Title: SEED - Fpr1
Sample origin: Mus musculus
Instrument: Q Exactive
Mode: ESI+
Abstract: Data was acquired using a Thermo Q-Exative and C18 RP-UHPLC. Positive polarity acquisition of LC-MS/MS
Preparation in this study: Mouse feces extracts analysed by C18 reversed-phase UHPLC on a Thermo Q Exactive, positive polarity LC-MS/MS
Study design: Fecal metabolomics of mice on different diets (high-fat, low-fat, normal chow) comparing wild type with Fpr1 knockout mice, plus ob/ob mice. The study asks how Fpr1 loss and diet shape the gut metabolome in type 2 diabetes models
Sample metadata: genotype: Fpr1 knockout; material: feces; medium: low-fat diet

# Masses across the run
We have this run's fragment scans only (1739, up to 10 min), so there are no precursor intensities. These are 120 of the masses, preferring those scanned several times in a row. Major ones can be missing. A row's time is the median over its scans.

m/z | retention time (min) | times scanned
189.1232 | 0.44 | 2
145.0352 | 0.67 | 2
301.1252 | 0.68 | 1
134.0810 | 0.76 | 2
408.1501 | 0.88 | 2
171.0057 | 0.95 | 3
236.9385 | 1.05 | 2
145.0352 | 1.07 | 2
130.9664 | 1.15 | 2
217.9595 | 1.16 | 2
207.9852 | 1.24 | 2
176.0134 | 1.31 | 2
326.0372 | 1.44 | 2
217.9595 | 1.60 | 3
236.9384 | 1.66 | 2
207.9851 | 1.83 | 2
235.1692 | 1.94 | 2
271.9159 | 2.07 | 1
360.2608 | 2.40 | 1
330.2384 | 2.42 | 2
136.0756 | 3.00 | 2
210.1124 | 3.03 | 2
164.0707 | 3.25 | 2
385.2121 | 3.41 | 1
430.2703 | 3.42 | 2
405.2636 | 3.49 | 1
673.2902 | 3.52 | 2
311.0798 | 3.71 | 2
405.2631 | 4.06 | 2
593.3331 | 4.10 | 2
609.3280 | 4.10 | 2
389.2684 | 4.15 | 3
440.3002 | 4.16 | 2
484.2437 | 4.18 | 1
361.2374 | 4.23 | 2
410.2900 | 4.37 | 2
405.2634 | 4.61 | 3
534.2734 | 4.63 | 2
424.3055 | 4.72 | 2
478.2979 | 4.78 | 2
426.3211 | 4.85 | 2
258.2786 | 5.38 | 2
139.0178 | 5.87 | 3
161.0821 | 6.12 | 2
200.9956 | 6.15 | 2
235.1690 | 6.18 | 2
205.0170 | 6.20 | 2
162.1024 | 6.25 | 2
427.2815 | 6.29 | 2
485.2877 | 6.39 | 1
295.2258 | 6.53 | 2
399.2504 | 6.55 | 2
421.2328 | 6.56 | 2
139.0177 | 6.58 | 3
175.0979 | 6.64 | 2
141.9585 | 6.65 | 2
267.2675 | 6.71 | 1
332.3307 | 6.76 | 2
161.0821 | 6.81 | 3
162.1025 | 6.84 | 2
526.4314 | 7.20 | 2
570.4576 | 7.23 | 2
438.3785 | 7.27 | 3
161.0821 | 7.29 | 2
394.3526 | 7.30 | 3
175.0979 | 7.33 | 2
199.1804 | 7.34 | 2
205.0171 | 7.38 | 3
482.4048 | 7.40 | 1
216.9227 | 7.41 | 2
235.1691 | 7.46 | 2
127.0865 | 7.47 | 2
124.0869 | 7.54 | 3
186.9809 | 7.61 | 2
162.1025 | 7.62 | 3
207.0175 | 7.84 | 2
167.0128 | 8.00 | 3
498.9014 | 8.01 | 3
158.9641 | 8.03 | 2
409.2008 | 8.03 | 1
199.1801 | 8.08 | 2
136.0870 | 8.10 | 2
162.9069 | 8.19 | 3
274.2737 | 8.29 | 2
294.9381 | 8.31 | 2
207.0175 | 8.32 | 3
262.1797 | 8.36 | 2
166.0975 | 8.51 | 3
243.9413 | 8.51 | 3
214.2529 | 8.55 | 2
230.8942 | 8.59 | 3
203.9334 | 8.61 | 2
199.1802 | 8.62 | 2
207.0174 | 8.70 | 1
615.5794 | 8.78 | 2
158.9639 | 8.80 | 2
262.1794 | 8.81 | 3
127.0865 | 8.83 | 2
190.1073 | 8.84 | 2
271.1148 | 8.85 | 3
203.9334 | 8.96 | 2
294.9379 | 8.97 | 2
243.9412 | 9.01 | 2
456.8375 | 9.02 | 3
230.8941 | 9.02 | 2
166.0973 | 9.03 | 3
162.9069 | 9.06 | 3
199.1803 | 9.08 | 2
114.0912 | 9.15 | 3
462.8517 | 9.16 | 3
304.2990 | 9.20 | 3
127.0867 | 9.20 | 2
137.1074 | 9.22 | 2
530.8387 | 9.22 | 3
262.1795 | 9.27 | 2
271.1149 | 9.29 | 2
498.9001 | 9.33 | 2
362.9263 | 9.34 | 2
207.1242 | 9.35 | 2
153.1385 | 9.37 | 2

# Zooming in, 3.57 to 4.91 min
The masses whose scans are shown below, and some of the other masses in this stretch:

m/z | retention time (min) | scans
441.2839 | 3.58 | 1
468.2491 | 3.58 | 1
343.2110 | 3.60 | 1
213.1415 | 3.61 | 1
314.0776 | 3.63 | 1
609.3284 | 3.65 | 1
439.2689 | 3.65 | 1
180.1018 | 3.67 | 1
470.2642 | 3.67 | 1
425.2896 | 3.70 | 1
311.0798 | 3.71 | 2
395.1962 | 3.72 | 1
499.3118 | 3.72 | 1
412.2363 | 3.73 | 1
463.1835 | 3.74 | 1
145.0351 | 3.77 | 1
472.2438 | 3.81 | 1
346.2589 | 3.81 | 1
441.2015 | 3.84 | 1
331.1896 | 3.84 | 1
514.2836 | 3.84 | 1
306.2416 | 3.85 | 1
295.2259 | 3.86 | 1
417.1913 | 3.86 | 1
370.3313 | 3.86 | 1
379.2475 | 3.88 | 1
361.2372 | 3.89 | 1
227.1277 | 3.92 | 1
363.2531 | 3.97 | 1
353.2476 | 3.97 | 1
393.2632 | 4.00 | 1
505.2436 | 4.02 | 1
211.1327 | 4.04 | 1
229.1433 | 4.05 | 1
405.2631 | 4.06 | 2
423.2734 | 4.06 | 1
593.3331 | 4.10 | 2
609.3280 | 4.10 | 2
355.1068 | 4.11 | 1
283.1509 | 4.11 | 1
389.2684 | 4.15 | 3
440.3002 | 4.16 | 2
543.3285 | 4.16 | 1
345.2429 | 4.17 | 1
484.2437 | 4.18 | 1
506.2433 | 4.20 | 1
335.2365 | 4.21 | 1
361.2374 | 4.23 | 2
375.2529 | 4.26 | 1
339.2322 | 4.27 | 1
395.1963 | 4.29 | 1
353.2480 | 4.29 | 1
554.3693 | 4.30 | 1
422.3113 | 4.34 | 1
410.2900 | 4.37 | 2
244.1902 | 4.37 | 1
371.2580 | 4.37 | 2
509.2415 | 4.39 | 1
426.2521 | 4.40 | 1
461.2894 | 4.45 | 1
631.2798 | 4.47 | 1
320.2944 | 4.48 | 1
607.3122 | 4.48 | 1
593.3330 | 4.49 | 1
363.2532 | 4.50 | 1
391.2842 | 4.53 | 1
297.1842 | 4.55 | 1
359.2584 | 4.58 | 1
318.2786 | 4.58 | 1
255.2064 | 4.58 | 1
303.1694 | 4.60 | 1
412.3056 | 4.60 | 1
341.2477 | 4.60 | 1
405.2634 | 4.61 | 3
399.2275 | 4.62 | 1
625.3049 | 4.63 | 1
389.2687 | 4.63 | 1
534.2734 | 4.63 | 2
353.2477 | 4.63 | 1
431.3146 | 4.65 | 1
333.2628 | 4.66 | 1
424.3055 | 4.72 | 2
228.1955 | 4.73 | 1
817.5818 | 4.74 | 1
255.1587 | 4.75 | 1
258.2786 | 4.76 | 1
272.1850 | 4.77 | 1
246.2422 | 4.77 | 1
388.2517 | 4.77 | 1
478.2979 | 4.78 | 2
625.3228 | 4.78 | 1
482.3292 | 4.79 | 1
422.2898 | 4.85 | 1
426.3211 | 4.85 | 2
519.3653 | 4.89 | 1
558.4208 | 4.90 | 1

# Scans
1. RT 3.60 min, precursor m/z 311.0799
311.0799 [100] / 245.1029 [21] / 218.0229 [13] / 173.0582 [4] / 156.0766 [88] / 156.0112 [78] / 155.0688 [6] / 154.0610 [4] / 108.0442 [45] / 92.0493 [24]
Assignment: Neutral formula C12H14N4O4S ([M+H]+); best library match Sulfadimethoxine, SMILES S(=O)(=O)(Nc1cc(OC)nc(OC)n1)c1ccc(N)cc1. The spectrum does not separate it from Sulfadoxine (COc1ncnc(NS(=O)(=O)c2ccc(N)cc2)c1OC).
Peak assignments:
  m/z 92.0493 C6H6N+
  m/z 108.0442 C6H6NO+
  m/z 154.0610 C6H8N3O2+
  m/z 156.0112 C6H6NO2S+
  m/z 156.0766 C6H10N3O2+
  m/z 218.0229 C6H8N3O4S+
  m/z 245.1029 C12H13N4O2+
  m/z 311.0799 C12H15N4O4S+ precursor

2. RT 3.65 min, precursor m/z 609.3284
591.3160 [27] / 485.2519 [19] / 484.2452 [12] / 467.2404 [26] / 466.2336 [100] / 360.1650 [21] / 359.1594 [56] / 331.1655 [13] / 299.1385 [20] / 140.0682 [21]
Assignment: C33H45N4O7+; most likely C33H44N4O7 as [M+H]+. No structure assigned. Class: Tetrapyrroles and derivatives.
Peak assignments:
  m/z 299.1385 C17H19N2O3+
  m/z 331.1655 C18H23N2O4+
  m/z 359.1594 C19H23N2O5+
  m/z 466.2336 C26H32N3O5+
  m/z 467.2404 C26H33N3O5+•
  m/z 484.2452 C26H34N3O6+
  m/z 591.3160 C33H43N4O6+

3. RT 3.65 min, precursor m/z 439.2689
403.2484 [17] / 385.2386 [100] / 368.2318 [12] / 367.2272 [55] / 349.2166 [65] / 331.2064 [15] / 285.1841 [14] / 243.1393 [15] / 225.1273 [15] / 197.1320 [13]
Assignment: Ion formula C24H39O7+; adduct and structure open. Class: Steroids and steroid derivatives.
Peak assignments:
  m/z 197.1320 C15H17+
  m/z 225.1273 C16H17O+
  m/z 349.2166 C24H29O2+
  m/z 367.2272 C24H31O3+
  m/z 385.2386 C24H33O4+
  m/z 403.2484 C24H35O5+

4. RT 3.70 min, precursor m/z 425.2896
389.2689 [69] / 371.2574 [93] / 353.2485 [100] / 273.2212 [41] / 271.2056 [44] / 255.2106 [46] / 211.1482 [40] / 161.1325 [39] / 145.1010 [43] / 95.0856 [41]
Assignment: C24H41O6+; most likely C24H40O6 as [M+H]+. No structure assigned.
Peak assignments:
  m/z 95.0856 C7H11+
  m/z 145.1010 C11H13+
  m/z 161.1325 C12H17+
  m/z 211.1482 C16H19+
  m/z 273.2212 C19H29O+
  m/z 353.2485 C24H33O2+
  m/z 371.2574 C24H35O3+
  m/z 389.2689 C24H37O4+

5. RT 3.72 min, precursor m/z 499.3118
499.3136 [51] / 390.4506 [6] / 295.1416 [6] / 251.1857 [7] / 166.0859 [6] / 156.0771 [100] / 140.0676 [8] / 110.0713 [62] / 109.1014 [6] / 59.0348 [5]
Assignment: Small ions: 110.0713 C5H8N3+, 109.1014 C8H13+. Commonly read as 110.0713 (histidine immonium), though other structures fit. Ranked ion formulas (unconfirmed): C24H43N4O7+, score 0.08.

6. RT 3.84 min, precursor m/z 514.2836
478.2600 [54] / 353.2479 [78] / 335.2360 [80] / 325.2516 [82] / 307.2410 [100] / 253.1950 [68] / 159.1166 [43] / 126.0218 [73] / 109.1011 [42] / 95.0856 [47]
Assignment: C26H44NO7S+; most likely C26H43NO7S as [M+H]+. No structure assigned.
Peak assignments:
  m/z 95.0856 C7H11+
  m/z 109.1011 C8H13+
  m/z 126.0218 C2H8NO3S+
  m/z 159.1166 C12H15+
  m/z 253.1950 C19H25+
  m/z 307.2410 C23H31+
  m/z 325.2516 C23H33O+
  m/z 335.2360 C24H31O+
  m/z 353.2479 C24H33O2+
  m/z 478.2600 C26H40NO5S+
Ranked candidates for C26H43NO7S [M+H]+:
  0.20 CC(=CCC(=O)NCCS(=O)(=O)O)C1CCC2C3C(O)C(O)C4CC(O)CCC4(C)C3CCC12C (in silico)
  0.03 CC(C=CC(=O)NCCS(=O)(=O)O)C1CCC2C3C(O)CC4CC(O)CCC4(C)C3CC(O)C12C (in silico)
  0.77 other

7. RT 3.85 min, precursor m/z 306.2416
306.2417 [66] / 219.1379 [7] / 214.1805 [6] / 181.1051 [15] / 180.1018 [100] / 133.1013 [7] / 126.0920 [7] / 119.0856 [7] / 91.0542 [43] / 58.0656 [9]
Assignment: C19H32NO2+; most likely C19H32NO2 as [M]+. No structure assigned. A better scan would help confirm this.
Peak assignments:
  m/z 58.0656 C3H8N+
  m/z 91.0542 C7H7+
  m/z 119.0856 C9H11+
  m/z 126.0920 C7H12NO+
  m/z 133.1013 C10H13+
  m/z 180.1018 C10H14NO2+
  m/z 214.1805 C12H24NO2+
  m/z 219.1379 C14H19O2+
  m/z 306.2417 C19H32NO2+ precursor
Ranked candidates for C19H32NO2 [M]+:
  0.15 C[N+](C)(CCCCCCCCCC(=O)O)Cc1ccccc1 (in silico)
  0.85 other

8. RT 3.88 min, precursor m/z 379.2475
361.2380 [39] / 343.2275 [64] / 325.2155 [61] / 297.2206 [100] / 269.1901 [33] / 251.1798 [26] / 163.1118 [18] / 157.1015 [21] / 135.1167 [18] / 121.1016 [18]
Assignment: C22H35O5+; most likely C22H34O5 as [M+H]+. No structure assigned.
Peak assignments:
  m/z 121.1016 C9H13+
  m/z 135.1167 C10H15+
  m/z 157.1015 C12H13+
  m/z 163.1118 C11H15O+
  m/z 251.1798 C19H23+
  m/z 269.1901 C19H25O+
  m/z 297.2206 C21H29O+
  m/z 325.2155 C22H29O2+
  m/z 343.2275 C22H31O3+
  m/z 361.2380 C22H33O4+

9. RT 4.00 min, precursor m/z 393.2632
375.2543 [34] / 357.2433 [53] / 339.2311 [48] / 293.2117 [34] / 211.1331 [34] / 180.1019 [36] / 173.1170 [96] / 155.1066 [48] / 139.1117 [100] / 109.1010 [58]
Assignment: Ion formula C23H37O5+; adduct and structure open.
Peak assignments:
  m/z 109.1010 C8H13+
  m/z 139.1117 C9H15O+
  m/z 155.1066 C9H15O2+
  m/z 173.1170 C9H17O3+
  m/z 211.1331 C12H19O3+
  m/z 293.2117 C18H29O3+
  m/z 339.2311 C23H31O2+
  m/z 357.2433 C23H33O3+
  m/z 375.2543 C23H35O4+

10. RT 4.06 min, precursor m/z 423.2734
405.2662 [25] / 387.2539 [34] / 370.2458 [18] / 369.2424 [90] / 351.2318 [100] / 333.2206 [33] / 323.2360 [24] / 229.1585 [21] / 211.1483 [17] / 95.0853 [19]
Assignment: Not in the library, but it fragments like 3-alpha-7-beta-12-keto (CC(CCC(=O)O)C1CCC2C3C(O)CC4CC(O)CCC4(C)C3CC(=O)C12C) offset by +15.9949 = +O. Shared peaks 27, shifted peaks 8. Ion C24H39O6+, neutral C24H38O6. Probably an extra oxygen (hydroxylated or oxidized form); the site is not known. Treat the relationship as a lead only.
Peak assignments:
  m/z 95.0853 C7H11+
  m/z 211.1483 C16H19+
  m/z 229.1585 C16H21O+
  m/z 323.2360 C23H31O+
  m/z 333.2206 C24H29O+
  m/z 351.2318 C24H31O2+
  m/z 369.2424 C24H33O3+
  m/z 387.2539 C24H35O4+

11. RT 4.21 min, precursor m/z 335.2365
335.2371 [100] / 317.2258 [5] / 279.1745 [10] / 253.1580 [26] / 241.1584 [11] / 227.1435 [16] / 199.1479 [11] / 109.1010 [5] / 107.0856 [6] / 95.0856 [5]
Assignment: Best ion formula, uncertain: C24H31O+. Possibly formed in the source.
Peak assignments:
  m/z 95.0856 C7H11+
  m/z 107.0856 C8H11+
  m/z 109.1010 C8H13+
  m/z 199.1479 C15H19+
  m/z 227.1435 C16H19O+
  m/z 241.1584 C17H21O+
  m/z 253.1580 C18H21O+
  m/z 279.1745 C20H23O+
  m/z 317.2258 C24H29+
  m/z 335.2371 C24H31O+ precursor

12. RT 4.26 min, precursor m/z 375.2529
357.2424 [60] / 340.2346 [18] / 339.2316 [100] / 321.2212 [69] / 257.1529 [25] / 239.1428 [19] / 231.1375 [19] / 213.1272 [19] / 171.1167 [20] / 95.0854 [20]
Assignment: Ion formula C23H35O4+; adduct and structure open.
Peak assignments:
  m/z 95.0854 C7H11+
  m/z 171.1167 C13H15+
  m/z 213.1272 C15H17O+
  m/z 231.1375 C15H19O2+
  m/z 257.1529 C17H21O2+
  m/z 321.2212 C23H29O+
  m/z 339.2316 C23H31O2+
  m/z 357.2424 C23H33O3+

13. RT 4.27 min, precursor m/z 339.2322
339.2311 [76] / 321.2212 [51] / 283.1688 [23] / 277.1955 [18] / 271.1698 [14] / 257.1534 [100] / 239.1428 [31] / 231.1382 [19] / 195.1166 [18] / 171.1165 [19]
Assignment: Best ion formula, uncertain: C23H31O2+.
Peak assignments:
  m/z 171.1165 C13H15+
  m/z 195.1166 C15H15+
  m/z 231.1382 C15H19O2+
  m/z 239.1428 C17H19O+
  m/z 257.1534 C17H21O2+
  m/z 271.1698 C18H23O2+
  m/z 277.1955 C21H25+
  m/z 283.1688 C19H23O2+
  m/z 321.2212 C23H29O+
  m/z 339.2311 C23H31O2+ precursor

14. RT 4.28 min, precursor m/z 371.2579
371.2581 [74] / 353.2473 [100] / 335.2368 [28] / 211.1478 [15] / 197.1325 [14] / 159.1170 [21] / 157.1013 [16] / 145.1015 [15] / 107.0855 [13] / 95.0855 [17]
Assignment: Ion formula C24H35O3+; adduct and structure open.
Peak assignments:
  m/z 95.0855 C7H11+
  m/z 107.0855 C8H11+
  m/z 145.1015 C11H13+
  m/z 157.1013 C12H13+
  m/z 159.1170 C12H15+
  m/z 197.1325 C15H17+
  m/z 211.1478 C16H19+
  m/z 335.2368 C24H31O+
  m/z 353.2473 C24H33O2+
  m/z 371.2581 C24H35O3+ precursor

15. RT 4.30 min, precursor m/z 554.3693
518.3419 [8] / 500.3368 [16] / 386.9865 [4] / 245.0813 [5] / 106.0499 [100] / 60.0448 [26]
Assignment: C30H52NO8+; most likely C30H51NO8 as [M+H]+. No structure assigned. Class: Steroids and steroid derivatives.
Peak assignments:
  m/z 60.0448 C2H6NO+
  m/z 106.0499 C3H8NO3+
  m/z 245.0813 C14H13O4+
  m/z 500.3368 C30H46NO5+

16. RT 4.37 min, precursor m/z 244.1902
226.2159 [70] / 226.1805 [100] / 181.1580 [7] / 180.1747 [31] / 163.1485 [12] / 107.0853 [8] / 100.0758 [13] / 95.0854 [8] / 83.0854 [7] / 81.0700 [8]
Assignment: C13H26NO3+; most likely C13H25NO3 as [M+H]+. No structure assigned.
Peak assignments:
  m/z 81.0700 C6H9+
  m/z 83.0854 C6H11+
  m/z 95.0854 C7H11+
  m/z 100.0758 C5H10NO+
  m/z 107.0853 C8H11+
  m/z 163.1485 C12H19+
  m/z 180.1747 C12H22N+
  m/z 181.1580 C12H21O+
  m/z 226.1805 C13H24NO2+
Ranked candidates for C13H25NO3 [M+H]+:
  0.09 13-amino-13-oxotridecanoic acid, NC(=O)CCCCCCCCCCCC(=O)O (in silico)
  0.05 N-Undecanoylglycine, CCCCCCCCCCC(=O)NCC(=O)O
  0.86 other

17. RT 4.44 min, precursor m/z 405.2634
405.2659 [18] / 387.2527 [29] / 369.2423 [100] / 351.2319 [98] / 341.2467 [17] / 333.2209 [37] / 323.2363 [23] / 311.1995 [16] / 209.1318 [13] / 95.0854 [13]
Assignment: C24H37O5+; most likely C24H36O5 as [M+H]+. No structure assigned. Class: Steroids and steroid derivatives.
Peak assignments:
  m/z 95.0854 C7H11+
  m/z 209.1318 C16H17+
  m/z 311.1995 C21H27O2+
  m/z 323.2363 C23H31O+
  m/z 333.2209 C24H29O+
  m/z 341.2467 C23H33O2+
  m/z 351.2319 C24H31O2+
  m/z 369.2423 C24H33O3+
  m/z 387.2527 C24H35O4+
  m/z 405.2659 C24H37O5+ precursor
Ranked candidates for C24H36O5 [M+H]+:
  0.15 12alpha-hydroxy-3,7-diketocholanic acid, CC(CCC(=O)O)C1CCC2C3C(=O)CC4CC(=O)CCC4(C)C3CC(O)C12C
  0.09 3alpha,12alpha-Dihydroxy-6-oxo-5beta-chol-7-en-24-oic Acid, CC(CCC(=O)O)C1CCC2C3=CC(=O)C4CC(O)CCC4(C)C3CC(O)C21C
  0.04 6,7-diketolithocholic acid, CC(CCC(=O)O)C1CCC2C3C(=O)C(=O)C4CC(O)CCC4(C)C3CCC12C
  0.04 3alpha-Hydroxy-1,7-dioxo-5beta-cholan-24-oic Acid, CC(CCC(=O)O)C1CCC2C3C(=O)CC4CC(O)CC(=O)C4(C)C3CCC12C
  0.03 2beta,3beta-Dihydroxy-6-oxo-5alpha-chol-7-en-24-oic acid, CC(CCC(=O)O)C1CCC2C3=CC(=O)C4CC(O)C(O)CC4(C)C3CCC21C
  0.65 other

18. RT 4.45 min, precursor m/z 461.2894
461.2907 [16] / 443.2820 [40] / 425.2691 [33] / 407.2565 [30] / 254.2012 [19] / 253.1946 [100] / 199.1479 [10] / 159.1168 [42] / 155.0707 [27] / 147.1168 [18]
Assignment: Ion formula C27H41O6+; adduct and structure open. Class: Steroids and steroid derivatives.
Peak assignments:
  m/z 147.1168 C11H15+
  m/z 155.0707 C8H11O3+
  m/z 159.1168 C12H15+
  m/z 199.1479 C15H19+
  m/z 253.1946 C19H25+
  m/z 407.2565 C27H35O3+
  m/z 425.2691 C27H37O4+
  m/z 461.2907 C27H41O6+ precursor

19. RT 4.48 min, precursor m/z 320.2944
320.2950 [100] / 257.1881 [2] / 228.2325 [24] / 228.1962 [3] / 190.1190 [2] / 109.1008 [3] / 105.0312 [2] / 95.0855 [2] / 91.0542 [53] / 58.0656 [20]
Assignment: C21H38NO+; most likely C21H38NO as [M]+. No structure assigned.
Peak assignments:
  m/z 58.0656 C3H8N+
  m/z 91.0542 C7H7+
  m/z 95.0855 C7H11+
  m/z 109.1008 C8H13+
  m/z 228.2325 C14H30NO+
  m/z 320.2950 C21H38NO+ precursor
Ranked candidates for C21H38NO [M]+:
  0.48 benzyl-(12-hydroxydodecyl)-dimethylazanium, C[N+](C)(CCCCCCCCCCCCO)Cc1ccccc1
  0.12 benzyl-(2-hydroxydodecyl)-dimethylazanium, CCCCCCCCCCC(O)C[N+](C)(C)Cc1ccccc1
  0.10 benzyl-(11-hydroxydodecyl)-dimethylazanium, CC(O)CCCCCCCCCC[N+](C)(C)Cc1ccccc1
  0.30 other

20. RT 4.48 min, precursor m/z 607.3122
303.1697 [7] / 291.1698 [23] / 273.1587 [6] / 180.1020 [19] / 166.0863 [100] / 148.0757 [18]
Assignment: Ion formula C33H43N4O7+; adduct and structure open. Class: Tetrapyrroles and derivatives.
Peak assignments:
  m/z 148.0757 C9H10NO+
  m/z 166.0863 C9H12NO2+
  m/z 180.1020 C10H14NO2+
  m/z 273.1587 C16H21N2O2+
  m/z 291.1698 C16H23N2O3+
  m/z 303.1697 C17H23N2O3+

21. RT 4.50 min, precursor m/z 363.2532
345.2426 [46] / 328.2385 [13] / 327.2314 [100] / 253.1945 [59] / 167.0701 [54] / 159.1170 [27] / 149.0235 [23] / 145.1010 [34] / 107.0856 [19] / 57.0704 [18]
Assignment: Ion formula C22H35O4+; adduct and structure open.
Peak assignments:
  m/z 57.0704 C4H9+
  m/z 107.0856 C8H11+
  m/z 145.1010 C11H13+
  m/z 149.0235 C8H5O3+
  m/z 159.1170 C12H15+
  m/z 167.0701 C9H11O3+
  m/z 253.1945 C19H25+
  m/z 327.2314 C22H31O2+
  m/z 328.2385 C22H32O2+•
  m/z 345.2426 C22H33O3+

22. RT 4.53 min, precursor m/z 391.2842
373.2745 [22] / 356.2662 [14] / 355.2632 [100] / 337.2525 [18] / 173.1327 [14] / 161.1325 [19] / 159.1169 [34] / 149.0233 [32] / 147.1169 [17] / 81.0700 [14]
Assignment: C24H39O4+; most likely C24H38O4 as [M+H]+. No structure assigned.
Peak assignments:
  m/z 81.0700 C6H9+
  m/z 147.1169 C11H15+
  m/z 149.0233 C8H5O3+
  m/z 159.1169 C12H15+
  m/z 161.1325 C12H17+
  m/z 173.1327 C13H17+
  m/z 337.2525 C24H33O+
  m/z 355.2632 C24H35O2+
  m/z 373.2745 C24H37O3+
Ranked candidates for C24H38O4 [M+H]+:
  0.09 CC(CCC(=O)O)C1CCC2C3CC(=O)C4CC(O)CCC4(C)C3CCC12C
  0.05 3beta,7beta-Dihydroxychol-5-en-24-oic Acid, CC(CCC(=O)O)C1CCC2C3C(O)C=C4CC(O)CCC4(C)C3CCC12C
  0.86 other

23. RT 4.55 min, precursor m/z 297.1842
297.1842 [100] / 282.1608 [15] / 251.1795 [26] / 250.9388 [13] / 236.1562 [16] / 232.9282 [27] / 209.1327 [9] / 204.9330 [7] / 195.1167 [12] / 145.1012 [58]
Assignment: Ion formula C20H25O2+; adduct and structure open.
Peak assignments:
  m/z 145.1012 C11H13+
  m/z 195.1167 C15H15+
  m/z 209.1327 C16H17+
  m/z 236.1562 C18H20+•
  m/z 251.1795 C19H23+
  m/z 282.1608 C19H22O2+•
  m/z 297.1842 C20H25O2+ precursor

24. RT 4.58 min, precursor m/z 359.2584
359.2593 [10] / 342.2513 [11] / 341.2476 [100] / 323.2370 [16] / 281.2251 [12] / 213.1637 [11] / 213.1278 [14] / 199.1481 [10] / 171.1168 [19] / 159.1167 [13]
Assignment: Ion formula C23H35O3+; adduct and structure open. Class: Steroids and steroid derivatives.
Peak assignments:
  m/z 159.1167 C12H15+
  m/z 171.1168 C13H15+
  m/z 199.1481 C15H19+
  m/z 213.1278 C15H17O+
  m/z 213.1637 C16H21+
  m/z 281.2251 C21H29+
  m/z 323.2370 C23H31O+
  m/z 341.2476 C23H33O2+
  m/z 359.2593 C23H35O3+ precursor

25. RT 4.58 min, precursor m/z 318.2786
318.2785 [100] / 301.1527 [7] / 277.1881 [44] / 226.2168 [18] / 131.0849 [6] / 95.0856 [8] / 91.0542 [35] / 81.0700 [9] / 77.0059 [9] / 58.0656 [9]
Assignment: Ion formula C21H36NO+; adduct and structure open.
Peak assignments:
  m/z 58.0656 C3H8N+
  m/z 81.0700 C6H9+
  m/z 91.0542 C7H7+
  m/z 95.0856 C7H11+
  m/z 131.0849 C10H11+
  m/z 226.2168 C14H28NO+
  m/z 318.2785 C21H36NO+ precursor

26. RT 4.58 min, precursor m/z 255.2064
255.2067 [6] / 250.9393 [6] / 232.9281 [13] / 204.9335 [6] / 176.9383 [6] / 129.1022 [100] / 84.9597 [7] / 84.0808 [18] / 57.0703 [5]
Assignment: Ion formula C14H27N2O2+; adduct and structure open.
Peak assignments:
  m/z 57.0703 C4H9+
  m/z 84.0808 C5H10N+
  m/z 129.1022 C6H13N2O+
  m/z 255.2067 C14H27N2O2+ precursor

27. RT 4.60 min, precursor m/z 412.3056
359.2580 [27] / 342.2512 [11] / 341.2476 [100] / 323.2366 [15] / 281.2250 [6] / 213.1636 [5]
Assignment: [M+NH4]+ of C23H38O5; best candidate, uncertain: Norcholic acid, CC(CC(=O)O)C1CCC2C3C(O)CC4CC(O)CCC4(C)C3CC(O)C12C.
Peak assignments:
  m/z 213.1636 C16H21+
  m/z 323.2366 C23H31O+
  m/z 341.2476 C23H33O2+
  m/z 359.2580 C23H35O3+
Ranked candidates for C23H38O5 [M+NH4]+:
  0.53 Norcholic acid, CC(CC(=O)O)C1CCC2C3C(O)CC4CC(O)CCC4(C)C3CC(O)C12C
  0.08 CC(CCC(=O)O)C1CCC2C1C(O)CC1C2C(O)CC2CC(O)CCC21C
  0.05 CC(CCC(=O)O)C1CCC2C3C(O)CC4CC(O)CCC4C3CC(O)C12C
  0.04 Noravicholic acid, CC(CC(=O)O)C1C(O)CC2C3C(O)CC4CC(O)CCC4(C)C3CCC21C
  0.04 CC(CCC(=O)O)C1C(O)CC2C1CCC1C2C(O)CC2CC(O)CCC21C
  0.26 other

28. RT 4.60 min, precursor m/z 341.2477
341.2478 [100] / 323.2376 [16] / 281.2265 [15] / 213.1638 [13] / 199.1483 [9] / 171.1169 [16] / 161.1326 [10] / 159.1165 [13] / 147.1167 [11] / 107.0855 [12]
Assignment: Ion formula C23H33O2+; adduct and structure open. Class: Steroids and steroid derivatives.
Peak assignments:
  m/z 107.0855 C8H11+
  m/z 147.1167 C11H15+
  m/z 159.1165 C12H15+
  m/z 161.1326 C12H17+
  m/z 171.1169 C13H15+
  m/z 199.1483 C15H19+
  m/z 213.1638 C16H21+
  m/z 281.2265 C21H29+
  m/z 323.2376 C23H31O+
  m/z 341.2478 C23H33O2+ precursor

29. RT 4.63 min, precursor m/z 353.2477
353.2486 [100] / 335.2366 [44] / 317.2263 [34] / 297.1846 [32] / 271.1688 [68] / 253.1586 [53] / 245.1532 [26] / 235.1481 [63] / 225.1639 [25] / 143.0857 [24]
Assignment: Ion formula C24H33O2+; adduct and structure open. Class: Steroids and steroid derivatives.
Peak assignments:
  m/z 143.0857 C11H11+
  m/z 225.1639 C17H21+
  m/z 235.1481 C18H19+
  m/z 245.1532 C16H21O2+
  m/z 253.1586 C18H21O+
  m/z 271.1688 C18H23O2+
  m/z 297.1846 C20H25O2+
  m/z 317.2263 C24H29+
  m/z 335.2366 C24H31O+
  m/z 353.2486 C24H33O2+ precursor

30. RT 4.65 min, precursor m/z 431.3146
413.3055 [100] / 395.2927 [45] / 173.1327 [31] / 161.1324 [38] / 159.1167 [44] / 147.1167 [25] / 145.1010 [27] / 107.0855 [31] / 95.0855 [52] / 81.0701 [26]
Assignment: Ion formula C27H43O4+; adduct and structure open.
Peak assignments:
  m/z 81.0701 C6H9+
  m/z 95.0855 C7H11+
  m/z 107.0855 C8H11+
  m/z 145.1010 C11H13+
  m/z 147.1167 C11H15+
  m/z 159.1167 C12H15+
  m/z 161.1324 C12H17+
  m/z 173.1327 C13H17+
  m/z 395.2927 C27H39O2+
  m/z 413.3055 C27H41O3+

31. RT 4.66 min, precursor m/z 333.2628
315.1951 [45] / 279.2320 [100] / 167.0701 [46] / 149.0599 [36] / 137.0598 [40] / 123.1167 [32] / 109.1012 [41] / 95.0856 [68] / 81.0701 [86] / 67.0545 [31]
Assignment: Best ion formula, uncertain: C18H37O5+.
Peak assignments:
  m/z 67.0545 C5H7+
  m/z 81.0701 C6H9+
  m/z 95.0856 C7H11+
  m/z 109.1012 C8H13+
  m/z 123.1167 C9H15+
  m/z 137.0598 C8H9O2+
  m/z 279.2320 C18H31O2+
Ranked candidates for C18H36O5 [M+H]+:
  0.13 Isophloionolic acid, O=C(O)CCCCCCCC(O)C(O)CCCCCCCCO
  0.03 11,12,13-trihydroxyoctadecanoic acid, CCCCCC(O)C(O)C(O)CCCCCCCCCC(=O)O
  0.84 other

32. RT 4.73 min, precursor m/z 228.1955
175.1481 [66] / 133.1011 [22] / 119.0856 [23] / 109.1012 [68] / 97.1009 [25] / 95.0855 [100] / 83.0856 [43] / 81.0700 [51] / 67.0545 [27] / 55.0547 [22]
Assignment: Ion formula C13H26NO2+; adduct and structure open. Class: Fatty Acyls.
Peak assignments:
  m/z 55.0547 C4H7+
  m/z 67.0545 C5H7+
  m/z 81.0700 C6H9+
  m/z 83.0856 C6H11+
  m/z 95.0855 C7H11+
  m/z 97.1009 C7H13+
  m/z 109.1012 C8H13+
  m/z 119.0856 C9H11+
  m/z 133.1011 C10H13+
  m/z 175.1481 C13H19+

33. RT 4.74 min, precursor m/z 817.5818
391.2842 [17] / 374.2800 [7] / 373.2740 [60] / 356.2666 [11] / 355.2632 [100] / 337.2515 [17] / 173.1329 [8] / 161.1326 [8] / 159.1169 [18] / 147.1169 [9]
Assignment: Ion formula C48H81O10+; adduct and structure open. Class: Steroids and steroid derivatives.
Peak assignments:
  m/z 147.1169 C11H15+
  m/z 159.1169 C12H15+
  m/z 161.1326 C12H17+
  m/z 173.1329 C13H17+
  m/z 337.2515 C24H33O+
  m/z 355.2632 C24H35O2+
  m/z 373.2740 C24H37O3+
  m/z 391.2842 C24H39O4+

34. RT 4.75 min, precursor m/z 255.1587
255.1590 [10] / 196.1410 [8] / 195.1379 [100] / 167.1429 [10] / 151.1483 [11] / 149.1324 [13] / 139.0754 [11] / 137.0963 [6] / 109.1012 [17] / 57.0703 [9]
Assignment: Ion formula C14H23O4+; adduct and structure open.
Peak assignments:
  m/z 57.0703 C4H9+
  m/z 109.1012 C8H13+
  m/z 137.0963 C9H13O+
  m/z 139.0754 C8H11O2+
  m/z 149.1324 C11H17+
  m/z 151.1483 C11H19+
  m/z 167.1429 C11H19O+
  m/z 195.1379 C12H19O2+
  m/z 255.1590 C14H23O4+ precursor

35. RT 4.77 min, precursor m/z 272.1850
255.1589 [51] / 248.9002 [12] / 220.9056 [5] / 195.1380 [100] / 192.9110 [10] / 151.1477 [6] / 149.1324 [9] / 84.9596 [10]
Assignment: C14H26NO4+; most likely C14H22O4 as [M+NH4]+. No structure assigned.
Peak assignments:
  m/z 149.1324 C11H17+
  m/z 151.1477 C11H19+
  m/z 195.1380 C12H19O2+
  m/z 255.1589 C14H23O4+

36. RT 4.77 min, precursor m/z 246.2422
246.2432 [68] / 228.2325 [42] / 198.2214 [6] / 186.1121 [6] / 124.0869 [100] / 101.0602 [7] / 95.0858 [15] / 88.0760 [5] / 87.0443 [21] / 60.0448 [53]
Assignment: Ion formula C14H32NO2+; adduct and structure open. Class: Fatty Acyls.
Peak assignments:
  m/z 87.0443 C4H7O2+
  m/z 95.0858 C7H11+
  m/z 101.0602 C5H9O2+
  m/z 198.2214 C13H28N+
  m/z 228.2325 C14H30NO+
  m/z 246.2432 C14H32NO2+ precursor

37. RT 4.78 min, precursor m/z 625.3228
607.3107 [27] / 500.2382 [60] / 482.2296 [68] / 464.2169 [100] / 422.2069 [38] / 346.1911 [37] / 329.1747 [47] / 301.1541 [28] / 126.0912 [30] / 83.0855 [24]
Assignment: C33H45N4O8+; most likely C33H44N4O8 as [M+H]+. No structure assigned. Class: Tetrapyrroles and derivatives.
Peak assignments:
  m/z 83.0855 C6H11+
  m/z 126.0912 C7H12NO+
  m/z 301.1541 C17H21N2O3+
  m/z 346.1911 C22H24N3O+
  m/z 422.2069 C24H28N3O4+
  m/z 464.2169 C26H30N3O5+
  m/z 482.2296 C26H32N3O6+
  m/z 500.2382 C26H34N3O7+
  m/z 607.3107 C33H43N4O7+

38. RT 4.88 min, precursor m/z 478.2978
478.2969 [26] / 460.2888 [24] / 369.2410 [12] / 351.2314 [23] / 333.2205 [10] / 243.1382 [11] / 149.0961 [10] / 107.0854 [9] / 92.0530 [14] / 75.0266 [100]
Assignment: Ion formula C27H44NO4S+; adduct and structure open. Class: Steroids and steroid derivatives.
Peak assignments:
  m/z 75.0266 C3H7S+
  m/z 92.0530 C3H10NS+
  m/z 107.0854 C8H11+
  m/z 149.0961 C10H13O+
  m/z 243.1382 C16H19O2+
  m/z 333.2205 C24H29O+
  m/z 351.2314 C24H31O2+
  m/z 369.2410 C24H33O3+
  m/z 460.2888 C27H42NO3S+
  m/z 478.2969 C27H44NO4S+ precursor

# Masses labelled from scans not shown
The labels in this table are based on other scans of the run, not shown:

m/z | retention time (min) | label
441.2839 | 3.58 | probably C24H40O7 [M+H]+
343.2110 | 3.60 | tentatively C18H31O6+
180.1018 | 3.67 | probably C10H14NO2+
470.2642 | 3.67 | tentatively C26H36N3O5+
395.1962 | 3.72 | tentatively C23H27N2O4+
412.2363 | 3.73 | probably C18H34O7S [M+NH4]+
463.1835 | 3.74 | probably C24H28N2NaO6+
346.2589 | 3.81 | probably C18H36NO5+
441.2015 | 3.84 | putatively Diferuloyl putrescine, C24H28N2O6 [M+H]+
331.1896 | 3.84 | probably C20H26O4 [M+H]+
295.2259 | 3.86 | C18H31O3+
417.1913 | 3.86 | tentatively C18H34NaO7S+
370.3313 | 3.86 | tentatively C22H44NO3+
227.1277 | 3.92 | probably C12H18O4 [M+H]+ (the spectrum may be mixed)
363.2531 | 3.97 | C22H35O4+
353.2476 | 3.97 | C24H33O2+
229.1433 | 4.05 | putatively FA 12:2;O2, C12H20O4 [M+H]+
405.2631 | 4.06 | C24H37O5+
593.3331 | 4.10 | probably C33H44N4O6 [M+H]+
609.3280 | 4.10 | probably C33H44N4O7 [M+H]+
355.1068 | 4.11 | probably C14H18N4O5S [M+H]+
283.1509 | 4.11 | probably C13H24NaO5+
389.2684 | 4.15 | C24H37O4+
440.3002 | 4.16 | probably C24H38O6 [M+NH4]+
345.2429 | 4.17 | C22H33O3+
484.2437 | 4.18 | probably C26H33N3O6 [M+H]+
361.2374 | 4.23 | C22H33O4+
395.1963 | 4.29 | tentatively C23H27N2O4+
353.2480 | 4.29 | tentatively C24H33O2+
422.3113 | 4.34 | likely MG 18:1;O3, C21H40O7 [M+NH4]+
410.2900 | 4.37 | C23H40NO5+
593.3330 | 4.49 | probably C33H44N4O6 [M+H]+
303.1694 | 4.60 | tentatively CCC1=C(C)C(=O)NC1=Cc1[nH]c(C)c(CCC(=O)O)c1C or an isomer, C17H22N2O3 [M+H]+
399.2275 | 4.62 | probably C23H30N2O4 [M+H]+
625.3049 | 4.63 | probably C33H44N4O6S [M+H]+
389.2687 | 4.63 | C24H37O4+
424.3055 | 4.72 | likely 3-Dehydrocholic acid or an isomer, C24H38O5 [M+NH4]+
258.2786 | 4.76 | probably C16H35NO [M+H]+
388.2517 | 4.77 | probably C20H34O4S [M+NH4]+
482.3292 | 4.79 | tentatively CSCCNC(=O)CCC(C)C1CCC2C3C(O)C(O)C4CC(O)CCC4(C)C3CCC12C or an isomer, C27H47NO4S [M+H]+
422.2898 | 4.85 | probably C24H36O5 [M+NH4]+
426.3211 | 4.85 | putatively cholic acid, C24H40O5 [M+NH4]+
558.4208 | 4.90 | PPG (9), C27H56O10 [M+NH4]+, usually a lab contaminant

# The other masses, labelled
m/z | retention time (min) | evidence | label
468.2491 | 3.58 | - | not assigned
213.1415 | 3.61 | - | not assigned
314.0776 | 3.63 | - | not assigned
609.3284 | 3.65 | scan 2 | probably C33H44N4O7 [M+H]+
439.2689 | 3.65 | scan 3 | C24H39O7+
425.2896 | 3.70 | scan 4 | probably C24H40O6 [M+H]+
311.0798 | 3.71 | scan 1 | putatively Sulfadimethoxine or an isomer, C12H14N4O4S [M+H]+, often an added standard
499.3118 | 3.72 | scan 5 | not assigned
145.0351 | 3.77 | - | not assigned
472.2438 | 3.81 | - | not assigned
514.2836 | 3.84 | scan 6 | probably C26H43NO7S [M+H]+
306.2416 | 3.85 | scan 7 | probably C19H32NO2 [M]+
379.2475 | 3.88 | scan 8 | probably C22H34O5 [M+H]+
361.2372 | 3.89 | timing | probably [M+H-H2O]+ of the molecule that gives 379.2475 (C22H34O5)
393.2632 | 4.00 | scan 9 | C23H37O5+
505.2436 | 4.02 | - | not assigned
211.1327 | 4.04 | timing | probably [M+H-H2O]+ of the molecule that gives 229.1433 (putatively FA 12:2;O2)
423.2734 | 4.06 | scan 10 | C24H39O6+
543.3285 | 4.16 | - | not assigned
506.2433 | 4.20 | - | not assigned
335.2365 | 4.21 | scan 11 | tentatively C24H31O+
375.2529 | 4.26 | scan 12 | C23H35O4+
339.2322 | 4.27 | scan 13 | tentatively C23H31O2+
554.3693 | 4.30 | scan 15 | probably C30H51NO8 [M+H]+
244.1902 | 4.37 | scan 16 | probably C13H25NO3 [M+H]+
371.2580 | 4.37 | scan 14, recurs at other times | C24H35O3+ (perhaps background, or a peak's tail)
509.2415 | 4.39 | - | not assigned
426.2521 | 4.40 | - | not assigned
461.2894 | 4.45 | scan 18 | C27H41O6+
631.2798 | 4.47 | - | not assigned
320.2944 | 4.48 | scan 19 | probably C21H38NO [M]+
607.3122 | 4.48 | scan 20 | C33H43N4O7+
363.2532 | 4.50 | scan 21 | C22H35O4+
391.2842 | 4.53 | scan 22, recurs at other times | probably C24H38O4 [M+H]+ (perhaps background, or a peak's tail)
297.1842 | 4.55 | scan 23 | C20H25O2+
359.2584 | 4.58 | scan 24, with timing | probably [M+H-2H2O]+ of the molecule that gives 412.3056 (tentatively Norcholic acid)
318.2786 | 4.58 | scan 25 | C21H36NO+
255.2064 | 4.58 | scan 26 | C14H27N2O2+
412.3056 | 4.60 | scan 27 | tentatively Norcholic acid, C23H38O5 [M+NH4]+
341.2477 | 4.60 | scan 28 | C23H33O2+
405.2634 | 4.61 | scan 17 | probably C24H36O5 [M+H]+
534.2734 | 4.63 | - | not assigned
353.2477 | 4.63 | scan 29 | C24H33O2+
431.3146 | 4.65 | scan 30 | C27H43O4+
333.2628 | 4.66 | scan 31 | tentatively C18H37O5+
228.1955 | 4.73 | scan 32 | C13H26NO2+
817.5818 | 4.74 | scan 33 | C48H81O10+
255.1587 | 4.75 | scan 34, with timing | probably [M+H]+ of the molecule that gives 272.1850 (C14H22O4)
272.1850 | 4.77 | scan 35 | probably C14H22O4 [M+NH4]+
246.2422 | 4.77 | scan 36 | C14H32NO2+
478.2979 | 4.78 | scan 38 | C27H44NO4S+
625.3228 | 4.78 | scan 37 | probably C33H44N4O8 [M+H]+
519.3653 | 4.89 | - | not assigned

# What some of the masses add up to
- At 3.88 min, 2 masses probably come from one molecule, C22H34O5: 379.2475 [M+H]+ and 361.2372 [M+H-H2O]+.
- At 4.05 min, 2 masses probably come from one molecule, putatively FA 12:2;O2 (C12H20O4): 229.1433 [M+H]+ and 211.1327 [M+H-H2O]+.
- At 4.60 min, 2 masses probably come from one molecule, tentatively Norcholic acid (C23H38O5): 412.3056 [M+NH4]+ and 359.2584 [M+H-2H2O]+.
- At 4.77 min, 2 masses probably come from one molecule, C14H22O4: 272.1850 [M+NH4]+ and 255.1587 [M+H]+.